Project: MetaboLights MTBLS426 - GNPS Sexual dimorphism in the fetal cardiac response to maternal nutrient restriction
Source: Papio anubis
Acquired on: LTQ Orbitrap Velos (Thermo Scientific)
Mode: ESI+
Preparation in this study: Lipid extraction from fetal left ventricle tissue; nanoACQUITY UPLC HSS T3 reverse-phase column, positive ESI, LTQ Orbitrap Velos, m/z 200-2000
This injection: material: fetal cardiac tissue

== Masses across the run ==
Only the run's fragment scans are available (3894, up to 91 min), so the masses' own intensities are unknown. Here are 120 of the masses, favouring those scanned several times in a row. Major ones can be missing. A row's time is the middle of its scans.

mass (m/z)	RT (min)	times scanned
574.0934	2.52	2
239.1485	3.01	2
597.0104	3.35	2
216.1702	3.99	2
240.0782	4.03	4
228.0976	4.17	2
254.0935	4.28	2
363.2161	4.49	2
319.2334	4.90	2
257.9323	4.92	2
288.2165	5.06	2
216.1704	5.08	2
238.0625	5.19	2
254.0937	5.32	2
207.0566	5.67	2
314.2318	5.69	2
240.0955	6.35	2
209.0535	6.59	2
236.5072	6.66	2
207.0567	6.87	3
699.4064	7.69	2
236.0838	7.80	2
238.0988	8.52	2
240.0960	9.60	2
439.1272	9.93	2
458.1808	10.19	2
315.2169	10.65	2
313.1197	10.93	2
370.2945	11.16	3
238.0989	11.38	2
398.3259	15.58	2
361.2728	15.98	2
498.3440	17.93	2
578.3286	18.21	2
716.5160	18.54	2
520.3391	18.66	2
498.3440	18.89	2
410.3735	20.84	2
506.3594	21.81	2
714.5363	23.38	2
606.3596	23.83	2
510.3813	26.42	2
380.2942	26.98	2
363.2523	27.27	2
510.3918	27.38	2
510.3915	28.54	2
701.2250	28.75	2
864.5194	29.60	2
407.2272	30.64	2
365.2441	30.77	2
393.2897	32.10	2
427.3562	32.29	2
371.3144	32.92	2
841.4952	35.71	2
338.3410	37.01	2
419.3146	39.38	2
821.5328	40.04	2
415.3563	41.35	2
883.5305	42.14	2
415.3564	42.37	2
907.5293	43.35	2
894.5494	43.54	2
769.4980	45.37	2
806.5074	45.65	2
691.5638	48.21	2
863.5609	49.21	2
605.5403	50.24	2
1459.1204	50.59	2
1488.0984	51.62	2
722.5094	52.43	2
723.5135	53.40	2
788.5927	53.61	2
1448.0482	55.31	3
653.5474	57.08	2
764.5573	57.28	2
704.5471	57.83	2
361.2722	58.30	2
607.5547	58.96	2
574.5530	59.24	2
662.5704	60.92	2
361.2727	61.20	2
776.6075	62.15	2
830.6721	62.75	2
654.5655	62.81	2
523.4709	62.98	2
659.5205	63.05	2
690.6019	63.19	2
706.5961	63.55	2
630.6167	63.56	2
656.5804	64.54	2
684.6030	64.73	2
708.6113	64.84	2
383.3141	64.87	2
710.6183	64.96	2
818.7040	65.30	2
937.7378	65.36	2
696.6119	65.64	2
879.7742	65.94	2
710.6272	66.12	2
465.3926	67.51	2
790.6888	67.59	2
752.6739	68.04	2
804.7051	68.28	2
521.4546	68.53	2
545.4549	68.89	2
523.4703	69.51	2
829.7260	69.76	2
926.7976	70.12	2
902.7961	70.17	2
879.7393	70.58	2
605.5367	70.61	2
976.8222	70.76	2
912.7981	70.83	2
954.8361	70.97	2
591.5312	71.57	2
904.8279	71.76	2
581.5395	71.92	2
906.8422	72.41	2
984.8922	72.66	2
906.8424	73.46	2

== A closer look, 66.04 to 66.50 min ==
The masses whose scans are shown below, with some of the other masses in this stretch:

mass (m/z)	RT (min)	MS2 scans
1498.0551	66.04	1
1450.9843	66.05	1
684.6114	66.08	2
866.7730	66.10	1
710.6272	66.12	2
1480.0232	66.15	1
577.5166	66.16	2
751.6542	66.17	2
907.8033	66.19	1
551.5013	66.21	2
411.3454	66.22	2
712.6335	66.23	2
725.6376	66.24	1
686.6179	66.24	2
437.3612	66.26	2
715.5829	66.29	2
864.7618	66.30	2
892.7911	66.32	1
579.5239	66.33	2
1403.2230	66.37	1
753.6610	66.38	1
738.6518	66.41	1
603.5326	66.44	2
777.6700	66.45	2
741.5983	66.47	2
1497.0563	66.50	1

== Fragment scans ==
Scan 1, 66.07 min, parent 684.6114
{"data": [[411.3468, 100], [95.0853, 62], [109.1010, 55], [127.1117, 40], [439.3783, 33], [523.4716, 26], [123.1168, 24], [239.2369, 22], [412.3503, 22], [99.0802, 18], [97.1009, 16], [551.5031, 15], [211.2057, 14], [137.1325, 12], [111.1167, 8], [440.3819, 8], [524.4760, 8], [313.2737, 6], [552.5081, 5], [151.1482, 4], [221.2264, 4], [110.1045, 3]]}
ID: Level 3: TG 38:0 | C41H78O6 | [M+NH4]+.
Annotated peaks: 95.0853 C7H11+ | 97.1009 C7H13+ | 99.0802 C6H11O+ | 109.1010 C8H13+ | 111.1167 C8H15+ | 123.1168 C9H15+ | 127.1117 C8H15O+ | 137.1325 C10H17+ | 151.1482 C11H19+ | 211.2057 C14H27O+ | 221.2264 C16H29+ | 239.2369 C16H31O+ | 313.2737 C19H37O3+ | 411.3468 C25H47O4+ | 439.3783 C27H51O4+ | 523.4716 C33H63O4+ | 551.5031 C35H67O4+

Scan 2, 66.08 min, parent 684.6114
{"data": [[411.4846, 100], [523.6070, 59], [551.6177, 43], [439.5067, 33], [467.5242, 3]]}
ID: Ion formula probably C41H82NO6+.

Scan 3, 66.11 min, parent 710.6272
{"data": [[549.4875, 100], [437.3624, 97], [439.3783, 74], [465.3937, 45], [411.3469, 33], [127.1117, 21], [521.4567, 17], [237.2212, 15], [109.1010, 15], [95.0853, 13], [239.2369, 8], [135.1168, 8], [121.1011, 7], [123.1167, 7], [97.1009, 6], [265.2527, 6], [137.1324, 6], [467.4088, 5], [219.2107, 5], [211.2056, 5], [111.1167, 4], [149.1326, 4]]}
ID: [M+NH4]+ of TG 40:1, C43H80O6 (rule-based lipid annotation).
Annotated peaks: 95.0853 C7H11+ | 97.1009 C7H13+ | 109.1010 C8H13+ | 111.1167 C8H15+ | 121.1011 C9H13+ | 123.1167 C9H15+ | 127.1117 C8H15O+ | 135.1168 C10H15+ | 137.1324 C10H17+ | 211.2056 C14H27O+ | 219.2107 C16H27+ | 237.2212 C16H29O+ | 239.2369 C16H31O+ | 265.2527 C18H33O+ | 411.3469 C25H47O4+ | 437.3624 C27H49O4+ | 439.3783 C27H51O4+ | 465.3937 C29H53O4+ | 467.4088 C29H55O4+ | 521.4567 C33H61O4+ | 549.4875 C35H65O4+

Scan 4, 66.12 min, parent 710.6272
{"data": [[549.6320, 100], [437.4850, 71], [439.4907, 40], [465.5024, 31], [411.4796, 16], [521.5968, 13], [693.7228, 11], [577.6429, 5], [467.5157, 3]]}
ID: The ion is C43H84NO6+. A better scan would help confirm this.

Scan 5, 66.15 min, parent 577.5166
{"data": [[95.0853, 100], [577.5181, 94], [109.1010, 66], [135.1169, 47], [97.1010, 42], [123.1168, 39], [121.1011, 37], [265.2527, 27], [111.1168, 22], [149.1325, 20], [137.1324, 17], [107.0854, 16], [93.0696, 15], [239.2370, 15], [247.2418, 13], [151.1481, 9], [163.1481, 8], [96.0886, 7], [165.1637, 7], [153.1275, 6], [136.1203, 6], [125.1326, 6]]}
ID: The ion is C37H69O4+. Confidence 1.00. Class: Glycerolipids.
Annotated peaks: 93.0696 C7H9+ | 95.0853 C7H11+ | 97.1010 C7H13+ | 107.0854 C8H11+ | 109.1010 C8H13+ | 111.1168 C8H15+ | 121.1011 C9H13+ | 123.1168 C9H15+ | 125.1326 C9H17+ | 135.1169 C10H15+ | 137.1324 C10H17+ | 149.1325 C11H17+ | 151.1481 C11H19+ | 153.1275 C10H17O+ | 163.1481 C12H19+ | 165.1637 C12H21+ | 239.2370 C16H31O+ | 247.2418 C18H31+ | 265.2527 C18H33O+ | 577.5181 C37H69O4+ precursor

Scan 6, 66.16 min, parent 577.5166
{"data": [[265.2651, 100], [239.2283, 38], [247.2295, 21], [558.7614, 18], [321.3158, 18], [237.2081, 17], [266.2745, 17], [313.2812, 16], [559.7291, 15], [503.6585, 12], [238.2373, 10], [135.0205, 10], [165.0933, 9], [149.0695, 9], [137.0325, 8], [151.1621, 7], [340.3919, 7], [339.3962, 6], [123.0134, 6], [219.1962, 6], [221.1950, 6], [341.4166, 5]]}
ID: The ion is C37H69O4+. A better scan would help confirm this. Much of the strong signal is not assigned to this ion.

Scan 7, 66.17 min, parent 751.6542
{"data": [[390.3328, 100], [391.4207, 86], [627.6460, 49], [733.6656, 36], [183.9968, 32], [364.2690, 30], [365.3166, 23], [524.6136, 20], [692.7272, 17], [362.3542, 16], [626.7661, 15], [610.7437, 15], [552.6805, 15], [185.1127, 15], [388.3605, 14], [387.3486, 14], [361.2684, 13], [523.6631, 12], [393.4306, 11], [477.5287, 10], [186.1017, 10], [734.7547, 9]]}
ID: Ion formula probably C45H87N2O6+. Another ion of the same compound would help confirm this.

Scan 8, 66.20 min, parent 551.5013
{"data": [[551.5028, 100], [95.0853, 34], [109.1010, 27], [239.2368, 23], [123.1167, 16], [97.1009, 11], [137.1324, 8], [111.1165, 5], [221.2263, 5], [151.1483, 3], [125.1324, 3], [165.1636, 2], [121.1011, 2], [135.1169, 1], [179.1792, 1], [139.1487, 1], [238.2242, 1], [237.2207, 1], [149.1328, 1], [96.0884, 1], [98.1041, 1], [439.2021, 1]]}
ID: The ion is C35H67O4+. Confidence 1.00. Class: Glycerolipids.
Annotated peaks: 95.0853 C7H11+ | 97.1009 C7H13+ | 109.1010 C8H13+ | 111.1165 C8H15+ | 121.1011 C9H13+ | 123.1167 C9H15+ | 125.1324 C9H17+ | 135.1169 C10H15+ | 137.1324 C10H17+ | 151.1483 C11H19+ | 165.1636 C12H21+ | 221.2263 C16H29+ | 239.2368 C16H31O+ | 551.5028 C35H67O4+ precursor

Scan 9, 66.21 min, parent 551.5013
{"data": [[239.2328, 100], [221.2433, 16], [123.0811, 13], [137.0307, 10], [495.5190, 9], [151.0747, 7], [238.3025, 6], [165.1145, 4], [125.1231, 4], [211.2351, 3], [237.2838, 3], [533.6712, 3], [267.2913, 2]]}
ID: The ion is C35H67O4+. A better scan would help confirm this.

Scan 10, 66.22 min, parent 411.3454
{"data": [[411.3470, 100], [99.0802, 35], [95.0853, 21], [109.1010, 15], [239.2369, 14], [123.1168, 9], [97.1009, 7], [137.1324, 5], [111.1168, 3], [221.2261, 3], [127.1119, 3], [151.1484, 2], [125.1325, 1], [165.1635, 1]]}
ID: The ion is C25H47O4+. Confidence 0.97. Class: Glycerolipids.
Annotated peaks: 95.0853 C7H11+ | 97.1009 C7H13+ | 99.0802 C6H11O+ | 109.1010 C8H13+ | 111.1168 C8H15+ | 123.1168 C9H15+ | 125.1325 C9H17+ | 127.1119 C8H15O+ | 137.1324 C10H17+ | 151.1484 C11H19+ | 221.2261 C16H29+ | 239.2369 C16H31O+ | 411.3470 C25H47O4+ precursor

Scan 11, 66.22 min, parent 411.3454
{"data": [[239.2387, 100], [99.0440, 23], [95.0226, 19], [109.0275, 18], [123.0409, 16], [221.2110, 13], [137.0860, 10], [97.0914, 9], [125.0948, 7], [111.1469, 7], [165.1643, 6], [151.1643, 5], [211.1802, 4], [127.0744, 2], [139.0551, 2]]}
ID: The ion is C25H47O4+. A better scan would help confirm this.

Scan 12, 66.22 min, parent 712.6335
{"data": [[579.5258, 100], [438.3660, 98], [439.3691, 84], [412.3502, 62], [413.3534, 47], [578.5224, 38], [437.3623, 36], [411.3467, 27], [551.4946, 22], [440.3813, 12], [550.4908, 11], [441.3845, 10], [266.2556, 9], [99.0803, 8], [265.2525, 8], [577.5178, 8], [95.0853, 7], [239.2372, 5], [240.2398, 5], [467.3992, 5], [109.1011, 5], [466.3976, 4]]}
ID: Ion formula probably C43H84NO6+. What was isolated is the M+2 isotope of that ion.

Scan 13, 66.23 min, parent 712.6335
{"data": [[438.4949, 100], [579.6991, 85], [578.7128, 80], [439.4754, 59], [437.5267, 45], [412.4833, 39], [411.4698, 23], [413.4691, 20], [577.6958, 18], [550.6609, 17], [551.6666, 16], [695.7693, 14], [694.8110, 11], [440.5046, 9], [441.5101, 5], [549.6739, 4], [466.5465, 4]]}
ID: Ion formula probably C43H84NO6+. What was isolated is the M+2 isotope of that ion.

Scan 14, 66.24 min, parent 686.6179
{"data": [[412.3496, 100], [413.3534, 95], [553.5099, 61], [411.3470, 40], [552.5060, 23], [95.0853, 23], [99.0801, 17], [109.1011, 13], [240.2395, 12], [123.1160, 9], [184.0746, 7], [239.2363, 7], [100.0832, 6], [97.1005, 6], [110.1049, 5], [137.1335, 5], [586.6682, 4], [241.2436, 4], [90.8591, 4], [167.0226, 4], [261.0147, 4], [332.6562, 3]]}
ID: Ion formula probably C41H82NO6+. What was isolated is the M+2 isotope of that ion.

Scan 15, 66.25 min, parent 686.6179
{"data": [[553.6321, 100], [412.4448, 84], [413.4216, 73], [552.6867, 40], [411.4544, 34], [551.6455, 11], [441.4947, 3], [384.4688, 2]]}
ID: Ion formula probably C41H82NO6+. What was isolated is the M+2 isotope of that ion.

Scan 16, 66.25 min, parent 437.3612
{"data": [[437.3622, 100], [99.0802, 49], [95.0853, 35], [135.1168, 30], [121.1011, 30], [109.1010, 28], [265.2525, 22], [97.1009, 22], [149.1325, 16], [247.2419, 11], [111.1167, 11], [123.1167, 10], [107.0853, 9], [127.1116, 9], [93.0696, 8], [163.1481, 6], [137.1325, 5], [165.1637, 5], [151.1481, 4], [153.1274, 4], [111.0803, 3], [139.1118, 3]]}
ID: The ion is C27H49O4+. Confidence 0.99.
Annotated peaks: 93.0696 C7H9+ | 95.0853 C7H11+ | 97.1009 C7H13+ | 99.0802 C6H11O+ | 107.0853 C8H11+ | 109.1010 C8H13+ | 111.0803 C7H11O+ | 111.1167 C8H15+ | 121.1011 C9H13+ | 123.1167 C9H15+ | 127.1116 C8H15O+ | 135.1168 C10H15+ | 137.1325 C10H17+ | 139.1118 C9H15O+ | 149.1325 C11H17+ | 151.1481 C11H19+ | 153.1274 C10H17O+ | 163.1481 C12H19+ | 165.1637 C12H21+ | 247.2419 C18H31+ | 265.2525 C18H33O+ | 437.3622 C27H49O4+ precursor

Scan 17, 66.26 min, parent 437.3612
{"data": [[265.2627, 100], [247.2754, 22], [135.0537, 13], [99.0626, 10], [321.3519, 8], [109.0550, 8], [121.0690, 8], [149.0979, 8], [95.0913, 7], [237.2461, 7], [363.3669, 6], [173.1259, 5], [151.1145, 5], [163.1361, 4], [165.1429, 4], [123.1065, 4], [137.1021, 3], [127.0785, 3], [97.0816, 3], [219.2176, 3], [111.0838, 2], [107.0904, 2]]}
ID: The ion is C27H49O4+. A better scan would help confirm this. Much of the strong signal is not assigned to this ion.

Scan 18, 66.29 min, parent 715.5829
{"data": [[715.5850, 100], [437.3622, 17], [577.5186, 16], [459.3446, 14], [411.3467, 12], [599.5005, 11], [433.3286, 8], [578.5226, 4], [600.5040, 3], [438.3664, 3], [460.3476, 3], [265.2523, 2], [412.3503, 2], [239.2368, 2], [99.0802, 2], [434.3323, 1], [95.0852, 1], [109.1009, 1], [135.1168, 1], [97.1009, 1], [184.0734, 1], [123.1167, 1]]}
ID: Likely formula C43H80O6 ([M+Na]+, ion C43H80NaO6+). Confidence 0.99. Class: Glycerolipids.
Annotated peaks: 95.0852 C7H11+ | 97.1009 C7H13+ | 99.0802 C6H11O+ | 109.1009 C8H13+ | 135.1168 C10H15+ | 239.2368 C16H31O+ | 265.2523 C18H33O+ | 411.3467 C25H47O4+ | 437.3622 C27H49O4+ | 459.3446 C27H48NaO4+ | 599.5005 C37H68NaO4+ | 715.5850 C43H80NaO6+ precursor

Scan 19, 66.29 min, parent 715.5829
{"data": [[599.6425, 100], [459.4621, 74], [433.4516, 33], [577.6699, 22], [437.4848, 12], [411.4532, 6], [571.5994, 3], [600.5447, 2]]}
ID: The ion is C43H80NaO6+. A better scan would help confirm this. Much of the strong signal is not assigned to this ion.

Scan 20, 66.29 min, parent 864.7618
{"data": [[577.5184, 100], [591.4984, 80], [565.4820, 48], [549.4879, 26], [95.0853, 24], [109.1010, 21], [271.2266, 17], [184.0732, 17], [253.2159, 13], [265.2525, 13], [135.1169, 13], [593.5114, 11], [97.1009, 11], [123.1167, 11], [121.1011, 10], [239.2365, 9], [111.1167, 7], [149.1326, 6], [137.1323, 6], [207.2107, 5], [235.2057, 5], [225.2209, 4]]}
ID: Ion formula probably C53H102NO7+.
Annotated peaks: 95.0853 C7H11+ | 97.1009 C7H13+ | 109.1010 C8H13+ | 111.1167 C8H15+ | 121.1011 C9H13+ | 123.1167 C9H15+ | 135.1169 C10H15+ | 137.1323 C10H17+ | 149.1326 C11H17+ | 207.2107 C15H27+ | 225.2209 C15H29O+ | 235.2057 C16H27O+ | 239.2365 C16H31O+ | 253.2159 C16H29O2+ | 265.2525 C18H33O+ | 271.2266 C16H31O3+ | 549.4879 C35H65O4+ | 565.4820 C35H65O5+ | 577.5184 C37H69O4+ | 591.4984 C37H67O5+ | 593.5114 C37H69O5+

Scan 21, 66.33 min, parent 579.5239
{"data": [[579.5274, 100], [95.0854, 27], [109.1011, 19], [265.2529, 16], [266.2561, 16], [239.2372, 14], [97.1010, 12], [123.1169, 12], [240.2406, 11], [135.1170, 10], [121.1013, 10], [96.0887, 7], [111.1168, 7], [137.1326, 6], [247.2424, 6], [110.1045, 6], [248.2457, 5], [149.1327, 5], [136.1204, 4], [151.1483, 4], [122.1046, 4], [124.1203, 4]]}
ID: Low-mass fragments fit 151.1483 C11H19+, 149.1327 C11H17+, 137.1326 C10H17+, 135.1170 C10H15+, 123.1169 C9H15+, 121.1013 C9H13+, 111.1168 C8H15+, 109.1011 C8H13+, 97.1010 C7H13+, 95.0854 C7H11+. Formula candidates: C39H67N2O+, score 0.14.

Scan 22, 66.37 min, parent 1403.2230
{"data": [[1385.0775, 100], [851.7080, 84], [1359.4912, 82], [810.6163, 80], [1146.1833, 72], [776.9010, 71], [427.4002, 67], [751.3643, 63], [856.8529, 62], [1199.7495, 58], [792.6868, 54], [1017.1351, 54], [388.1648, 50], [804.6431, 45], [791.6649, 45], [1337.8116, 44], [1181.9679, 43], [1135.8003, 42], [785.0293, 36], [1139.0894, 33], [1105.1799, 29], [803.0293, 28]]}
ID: Ion formula probably C86H164NO12+. Another ion of the same compound would help confirm this. Much of the strong signal is not assigned to this ion.

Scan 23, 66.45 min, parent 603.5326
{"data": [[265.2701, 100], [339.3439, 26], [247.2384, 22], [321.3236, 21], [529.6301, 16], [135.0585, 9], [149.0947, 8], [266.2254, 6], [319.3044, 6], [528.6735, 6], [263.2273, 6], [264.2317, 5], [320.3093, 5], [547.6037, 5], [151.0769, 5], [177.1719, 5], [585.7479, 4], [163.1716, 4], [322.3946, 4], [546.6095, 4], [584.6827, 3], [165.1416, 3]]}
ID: Ion formula probably C39H71O4+. Much of the strong signal is not assigned to this ion.

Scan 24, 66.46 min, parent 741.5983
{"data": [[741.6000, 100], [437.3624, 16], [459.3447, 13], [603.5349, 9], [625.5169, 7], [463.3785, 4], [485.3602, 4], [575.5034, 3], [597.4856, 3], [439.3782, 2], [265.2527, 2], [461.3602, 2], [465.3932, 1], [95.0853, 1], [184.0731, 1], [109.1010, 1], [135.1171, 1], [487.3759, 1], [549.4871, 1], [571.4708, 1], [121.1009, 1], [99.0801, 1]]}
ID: Likely formula C45H82O6 ([M+Na]+, ion C45H82NaO6+). Confidence 0.97. Class: Glycerolipids.
Annotated peaks: 95.0853 C7H11+ | 99.0801 C6H11O+ | 109.1010 C8H13+ | 121.1009 C9H13+ | 135.1171 C10H15+ | 265.2527 C18H33O+ | 437.3624 C27H49O4+ | 439.3782 C27H51O4+ | 463.3785 C29H51O4+ | 485.3602 C29H50NaO4+ | 575.5034 C37H67O4+ | 597.4856 C37H66NaO4+ | 603.5349 C39H71O4+ | 625.5169 C39H70NaO4+ | 741.6000 C45H82NaO6+ precursor

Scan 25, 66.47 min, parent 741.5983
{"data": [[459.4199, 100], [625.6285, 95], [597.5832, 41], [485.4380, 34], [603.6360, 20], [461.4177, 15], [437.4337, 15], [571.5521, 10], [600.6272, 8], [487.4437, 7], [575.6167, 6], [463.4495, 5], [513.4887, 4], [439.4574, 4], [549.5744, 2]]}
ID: Likely formula C45H82O6 ([M+Na]+, ion C45H82NaO6+). Confidence 0.93. Class: Glycerolipids. A better scan would help confirm this.
Annotated peaks: 437.4337 C29H57O2+ | 459.4199 C31H55O2+ | 461.4177 C27H57O5+ | 597.5832 C38H77O4+

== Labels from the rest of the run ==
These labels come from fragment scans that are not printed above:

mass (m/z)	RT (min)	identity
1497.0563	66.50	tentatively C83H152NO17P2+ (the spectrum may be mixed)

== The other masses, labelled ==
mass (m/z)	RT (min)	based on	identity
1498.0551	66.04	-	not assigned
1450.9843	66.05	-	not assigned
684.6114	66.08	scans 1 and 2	TG 38:0, C41H78O6 [M+NH4]+
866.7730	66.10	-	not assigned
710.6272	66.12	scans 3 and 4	TG 40:1, C43H80O6 [M+NH4]+
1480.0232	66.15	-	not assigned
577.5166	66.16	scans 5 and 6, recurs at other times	C37H69O4+ (perhaps background, or a peak's tail)
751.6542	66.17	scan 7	tentatively C45H87N2O6+
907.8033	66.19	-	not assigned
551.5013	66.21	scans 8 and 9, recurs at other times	C35H67O4+ (perhaps background, or a peak's tail)
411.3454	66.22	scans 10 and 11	C25H47O4+
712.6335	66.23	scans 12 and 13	perhaps an isotope peak of C43H84NO6+
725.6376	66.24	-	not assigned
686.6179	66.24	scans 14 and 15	perhaps an isotope peak of C41H82NO6+
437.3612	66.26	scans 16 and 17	C27H49O4+
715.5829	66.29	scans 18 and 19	probably C43H80O6 [M+Na]+
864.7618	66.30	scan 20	tentatively C53H102NO7+
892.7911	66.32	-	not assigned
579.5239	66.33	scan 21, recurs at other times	not assigned (perhaps background, or a peak's tail)
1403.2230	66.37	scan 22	tentatively C86H164NO12+ (the spectrum may be mixed)
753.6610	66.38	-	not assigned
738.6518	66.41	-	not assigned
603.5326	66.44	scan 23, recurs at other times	tentatively C39H71O4+ (the spectrum may be mixed) (perhaps background, or a peak's tail)
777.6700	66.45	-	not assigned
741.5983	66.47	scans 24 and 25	probably C45H82O6 [M+Na]+